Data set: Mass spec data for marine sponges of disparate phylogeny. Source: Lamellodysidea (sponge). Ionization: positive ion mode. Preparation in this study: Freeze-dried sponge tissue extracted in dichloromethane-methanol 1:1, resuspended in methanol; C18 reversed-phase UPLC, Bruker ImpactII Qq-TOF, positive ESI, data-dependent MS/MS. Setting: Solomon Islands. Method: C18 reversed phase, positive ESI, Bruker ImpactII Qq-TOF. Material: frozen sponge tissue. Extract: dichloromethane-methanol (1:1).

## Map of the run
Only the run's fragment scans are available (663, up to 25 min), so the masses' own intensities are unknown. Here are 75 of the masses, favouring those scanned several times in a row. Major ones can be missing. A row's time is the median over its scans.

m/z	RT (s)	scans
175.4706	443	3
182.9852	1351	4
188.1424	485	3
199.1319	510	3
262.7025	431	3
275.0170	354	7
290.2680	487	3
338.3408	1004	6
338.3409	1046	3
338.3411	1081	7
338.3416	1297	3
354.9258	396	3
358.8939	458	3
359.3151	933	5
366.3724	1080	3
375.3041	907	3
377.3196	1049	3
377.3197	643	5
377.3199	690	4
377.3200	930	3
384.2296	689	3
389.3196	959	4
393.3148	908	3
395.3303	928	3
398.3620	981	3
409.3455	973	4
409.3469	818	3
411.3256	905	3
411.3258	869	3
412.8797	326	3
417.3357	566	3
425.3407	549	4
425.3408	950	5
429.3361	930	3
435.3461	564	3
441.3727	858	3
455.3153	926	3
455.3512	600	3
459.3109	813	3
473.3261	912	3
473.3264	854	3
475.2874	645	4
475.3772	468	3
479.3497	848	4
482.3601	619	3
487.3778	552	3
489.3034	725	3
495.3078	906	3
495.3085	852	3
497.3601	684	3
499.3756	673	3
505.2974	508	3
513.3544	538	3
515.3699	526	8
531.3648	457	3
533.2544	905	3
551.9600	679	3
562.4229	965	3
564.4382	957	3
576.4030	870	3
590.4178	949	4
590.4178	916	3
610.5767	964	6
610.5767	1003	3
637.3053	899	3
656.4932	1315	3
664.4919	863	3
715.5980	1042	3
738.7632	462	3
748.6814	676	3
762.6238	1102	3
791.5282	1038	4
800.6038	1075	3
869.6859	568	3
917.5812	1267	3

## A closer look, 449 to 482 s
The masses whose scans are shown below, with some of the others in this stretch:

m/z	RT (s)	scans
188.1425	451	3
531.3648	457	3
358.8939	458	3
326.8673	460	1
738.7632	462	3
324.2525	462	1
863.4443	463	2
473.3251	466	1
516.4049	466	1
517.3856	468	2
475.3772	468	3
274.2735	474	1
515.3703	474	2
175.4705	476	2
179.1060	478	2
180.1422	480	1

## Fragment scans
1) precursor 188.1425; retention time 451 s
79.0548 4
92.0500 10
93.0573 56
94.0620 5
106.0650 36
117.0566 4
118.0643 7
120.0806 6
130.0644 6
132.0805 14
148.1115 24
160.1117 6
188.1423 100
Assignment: Ion C13H18N+, likely [M+H]+ of C13H17N; structure open. Confidence 0.88.
Assigned peaks:
79.0548 C6H7+
92.0500 C6H6N+
93.0573 C6H7N+•
106.0650 C7H8N+
118.0643 C8H8N+
120.0806 C8H10N+
130.0644 C9H8N+
132.0805 C9H10N+
148.1115 C10H14N+
160.1117 C11H14N+
188.1423 C13H18N+ (precursor)

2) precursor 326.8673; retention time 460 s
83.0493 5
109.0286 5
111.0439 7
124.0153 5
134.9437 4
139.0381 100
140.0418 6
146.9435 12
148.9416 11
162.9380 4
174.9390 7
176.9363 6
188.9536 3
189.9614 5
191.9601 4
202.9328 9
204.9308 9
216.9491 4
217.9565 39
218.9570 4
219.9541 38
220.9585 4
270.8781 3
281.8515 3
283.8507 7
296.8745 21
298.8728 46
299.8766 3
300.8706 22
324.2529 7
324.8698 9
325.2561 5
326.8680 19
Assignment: Reads as inorganic or metal-containing ion. Confidence 0.80.

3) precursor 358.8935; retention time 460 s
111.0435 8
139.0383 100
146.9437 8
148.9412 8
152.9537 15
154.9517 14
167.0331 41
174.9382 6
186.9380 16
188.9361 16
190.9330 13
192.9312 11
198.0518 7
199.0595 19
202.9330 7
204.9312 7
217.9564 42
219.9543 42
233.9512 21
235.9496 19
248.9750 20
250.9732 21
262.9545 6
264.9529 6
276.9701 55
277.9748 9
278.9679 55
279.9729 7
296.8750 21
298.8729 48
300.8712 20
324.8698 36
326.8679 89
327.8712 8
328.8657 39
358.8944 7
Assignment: Reads as inorganic or metal-containing ion. Confidence 0.80.

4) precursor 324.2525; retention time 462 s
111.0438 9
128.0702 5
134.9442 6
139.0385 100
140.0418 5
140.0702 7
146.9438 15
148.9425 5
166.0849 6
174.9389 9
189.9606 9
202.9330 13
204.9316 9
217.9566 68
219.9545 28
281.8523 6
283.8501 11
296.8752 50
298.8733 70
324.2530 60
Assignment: Best ion formula, uncertain: C19H34NO3+. A better scan would help confirm this. Some main peaks are unassigned, so the spectrum may be mixed.

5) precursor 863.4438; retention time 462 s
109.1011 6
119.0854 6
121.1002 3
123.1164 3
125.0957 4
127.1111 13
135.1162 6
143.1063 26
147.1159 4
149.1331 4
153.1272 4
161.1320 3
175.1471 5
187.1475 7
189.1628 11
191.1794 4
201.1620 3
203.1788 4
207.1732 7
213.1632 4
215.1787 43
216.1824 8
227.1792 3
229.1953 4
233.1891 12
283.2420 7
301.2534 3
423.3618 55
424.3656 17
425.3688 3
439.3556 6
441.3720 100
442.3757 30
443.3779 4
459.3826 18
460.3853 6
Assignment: Best ion formula, uncertain: C42H71O16S+. Confidence 0.70.
Assigned peaks:
109.1011 C8H13+
119.0854 C9H11+
127.1111 C8H15O+
135.1162 C10H15+
143.1063 C8H15O2+
147.1159 C11H15+
175.1471 C13H19+
187.1475 C14H19+
189.1628 C14H21+
207.1732 C14H23O+
215.1787 C16H23+
229.1953 C17H25+
233.1891 C16H25O+
283.2420 C21H31+
423.3618 C30H47O+
439.3556 C30H47O2+
441.3720 C30H49O2+
459.3826 C30H51O3+

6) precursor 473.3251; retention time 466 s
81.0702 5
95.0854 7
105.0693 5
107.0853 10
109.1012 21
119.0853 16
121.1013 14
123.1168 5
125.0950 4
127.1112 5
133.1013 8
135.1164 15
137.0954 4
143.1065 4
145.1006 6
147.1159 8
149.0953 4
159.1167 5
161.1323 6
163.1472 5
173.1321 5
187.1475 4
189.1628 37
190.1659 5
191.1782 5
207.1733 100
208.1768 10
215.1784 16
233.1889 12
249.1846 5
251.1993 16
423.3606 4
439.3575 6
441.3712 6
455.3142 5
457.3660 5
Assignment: Best ion formula, uncertain: C29H45O5+. Confidence 0.79.
Assigned peaks:
81.0702 C6H9+
95.0854 C7H11+
105.0693 C8H9+
107.0853 C8H11+
109.1012 C8H13+
119.0853 C9H11+
121.1013 C9H13+
123.1168 C9H15+
127.1112 C8H15O+
133.1013 C10H13+
135.1164 C10H15+
137.0954 C9H13O+
145.1006 C11H13+
147.1159 C11H15+
159.1167 C12H15+
161.1323 C12H17+
163.1472 C12H19+
173.1321 C13H17+
187.1475 C14H19+
189.1628 C14H21+
207.1733 C14H23O+
215.1784 C16H23+
233.1889 C16H25O+
249.1846 C16H25O2+
251.1993 C16H27O2+
455.3142 C29H43O4+

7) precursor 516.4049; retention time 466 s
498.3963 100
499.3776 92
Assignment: Best ion formula, uncertain: C32H54NO4+. Another ion of the same compound would help confirm this. Confidence 0.89.
Assigned peaks:
498.3963 C32H52NO3+
499.3776 C32H51O4+

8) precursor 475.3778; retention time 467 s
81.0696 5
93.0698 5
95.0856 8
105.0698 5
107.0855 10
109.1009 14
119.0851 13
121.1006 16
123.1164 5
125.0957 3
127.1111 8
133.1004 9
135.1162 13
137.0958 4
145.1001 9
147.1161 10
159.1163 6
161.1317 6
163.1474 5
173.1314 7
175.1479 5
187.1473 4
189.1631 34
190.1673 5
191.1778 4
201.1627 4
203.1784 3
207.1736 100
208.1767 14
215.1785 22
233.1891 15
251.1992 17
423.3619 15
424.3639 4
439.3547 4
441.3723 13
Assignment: Ion formula C30H51O4+; adduct and structure open. Confidence 0.99.
Assigned peaks:
81.0696 C6H9+
93.0698 C7H9+
95.0856 C7H11+
105.0698 C8H9+
107.0855 C8H11+
109.1009 C8H13+
119.0851 C9H11+
121.1006 C9H13+
123.1164 C9H15+
127.1111 C8H15O+
133.1004 C10H13+
135.1162 C10H15+
145.1001 C11H13+
147.1161 C11H15+
159.1163 C12H15+
161.1317 C12H17+
163.1474 C12H19+
173.1314 C13H17+
175.1479 C13H19+
187.1473 C14H19+
189.1631 C14H21+
207.1736 C14H23O+
215.1785 C16H23+
233.1891 C16H25O+
251.1992 C16H27O2+

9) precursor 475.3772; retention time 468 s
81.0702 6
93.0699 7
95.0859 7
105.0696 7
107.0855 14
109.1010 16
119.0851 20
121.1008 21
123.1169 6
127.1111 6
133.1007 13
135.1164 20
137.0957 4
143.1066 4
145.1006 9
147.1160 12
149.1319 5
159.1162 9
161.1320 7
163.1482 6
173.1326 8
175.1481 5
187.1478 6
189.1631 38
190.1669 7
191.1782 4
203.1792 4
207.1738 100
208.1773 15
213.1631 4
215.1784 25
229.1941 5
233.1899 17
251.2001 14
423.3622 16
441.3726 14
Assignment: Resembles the [M+H-H2O]+ spectrum of Protopanaxatriol (CC(C)=CCCC(C)(O)C1CCC2(C)C1C(O)CC1C3(C)CCC(O)C(C)(C)C3C(O)CC12C, m/z 459.3833); the precursor differs by +O. 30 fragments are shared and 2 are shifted. That gives C30H51O4+. The formula is firmer than the structure.
Assigned peaks:
81.0702 C6H9+
93.0699 C7H9+
95.0859 C7H11+
105.0696 C8H9+
107.0855 C8H11+
109.1010 C8H13+
119.0851 C9H11+
121.1008 C9H13+
123.1169 C9H15+
133.1007 C10H13+
135.1164 C10H15+
137.0957 C9H13O+
145.1006 C11H13+
147.1160 C11H15+
149.1319 C11H17+
159.1162 C12H15+
161.1320 C12H17+
163.1482 C12H19+
173.1326 C13H17+
175.1481 C13H19+
187.1478 C14H19+
189.1631 C14H21+
203.1792 C15H23+
207.1738 C14H23O+
213.1631 C16H21+
215.1784 C16H23+
233.1899 C16H25O+

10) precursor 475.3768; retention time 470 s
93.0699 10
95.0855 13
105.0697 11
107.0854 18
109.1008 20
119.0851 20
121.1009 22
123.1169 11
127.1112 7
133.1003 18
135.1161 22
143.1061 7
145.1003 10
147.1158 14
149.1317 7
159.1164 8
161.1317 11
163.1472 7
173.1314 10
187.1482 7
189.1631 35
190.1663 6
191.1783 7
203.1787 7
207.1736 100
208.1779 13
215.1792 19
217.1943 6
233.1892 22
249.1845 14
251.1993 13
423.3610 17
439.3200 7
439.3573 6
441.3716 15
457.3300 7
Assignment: Ion formula C30H51O4+; adduct and structure open. Confidence 0.99.
Assigned peaks:
93.0699 C7H9+
95.0855 C7H11+
105.0697 C8H9+
107.0854 C8H11+
109.1008 C8H13+
119.0851 C9H11+
121.1009 C9H13+
123.1169 C9H15+
127.1112 C8H15O+
133.1003 C10H13+
135.1161 C10H15+
143.1061 C8H15O2+
145.1003 C11H13+
147.1158 C11H15+
149.1317 C11H17+
159.1164 C12H15+
161.1317 C12H17+
163.1472 C12H19+
173.1314 C13H17+
187.1482 C14H19+
189.1631 C14H21+
191.1783 C14H23+
203.1787 C15H23+
207.1736 C14H23O+
215.1792 C16H23+
217.1943 C16H25+
233.1892 C16H25O+
249.1845 C16H25O2+
251.1993 C16H27O2+
439.3573 C30H47O2+

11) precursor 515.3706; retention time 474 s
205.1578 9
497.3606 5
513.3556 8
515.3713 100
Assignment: Best ion formula, uncertain: C30H52NaO5+. Confidence 0.51.
Assigned peaks:
205.1578 C14H21O+
497.3606 C30H50NaO4+
515.3713 C30H52NaO5+ (precursor)

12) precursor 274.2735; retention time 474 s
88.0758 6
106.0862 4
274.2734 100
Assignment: Ion formula C16H36NO2+; adduct and structure open. A better scan would help confirm this. Confidence 0.95.
Assigned peaks:
88.0758 C4H10NO+
106.0862 C4H12NO2+
274.2734 C16H36NO2+ (precursor)

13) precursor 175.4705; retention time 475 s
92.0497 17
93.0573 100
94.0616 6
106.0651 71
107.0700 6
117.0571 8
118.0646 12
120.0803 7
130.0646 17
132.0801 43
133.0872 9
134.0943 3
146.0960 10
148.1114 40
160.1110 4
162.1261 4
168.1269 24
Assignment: Unassigned.

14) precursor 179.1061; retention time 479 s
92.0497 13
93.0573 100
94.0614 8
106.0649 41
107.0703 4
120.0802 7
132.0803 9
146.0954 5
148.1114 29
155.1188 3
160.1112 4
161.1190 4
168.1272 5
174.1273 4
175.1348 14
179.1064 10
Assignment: Best ion formula, uncertain: C11H15O2+. A better scan would help confirm this. Some main peaks are unassigned, so the spectrum may be mixed.

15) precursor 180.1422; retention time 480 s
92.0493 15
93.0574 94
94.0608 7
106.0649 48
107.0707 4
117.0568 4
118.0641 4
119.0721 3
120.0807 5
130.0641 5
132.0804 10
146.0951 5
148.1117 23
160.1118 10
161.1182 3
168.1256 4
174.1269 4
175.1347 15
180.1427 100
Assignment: No annotation.

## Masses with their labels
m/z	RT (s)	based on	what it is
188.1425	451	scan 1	probably C13H17N [M+H]+
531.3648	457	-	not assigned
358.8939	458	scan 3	probably an inorganic or metal-containing ion
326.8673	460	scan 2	probably an inorganic or metal-containing ion
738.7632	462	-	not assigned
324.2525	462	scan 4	tentatively C19H34NO3+ (the spectrum may be mixed)
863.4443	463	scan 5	tentatively C42H71O16S+
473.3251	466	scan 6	tentatively C29H45O5+
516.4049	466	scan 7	tentatively C32H54NO4+
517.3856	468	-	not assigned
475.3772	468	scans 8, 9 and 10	C30H51O4+
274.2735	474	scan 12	probably C16H36NO2+
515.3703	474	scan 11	tentatively C30H52NaO5+
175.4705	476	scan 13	not assigned
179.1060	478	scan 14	tentatively C11H15O2+ (the spectrum may be mixed)
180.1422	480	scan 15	not assigned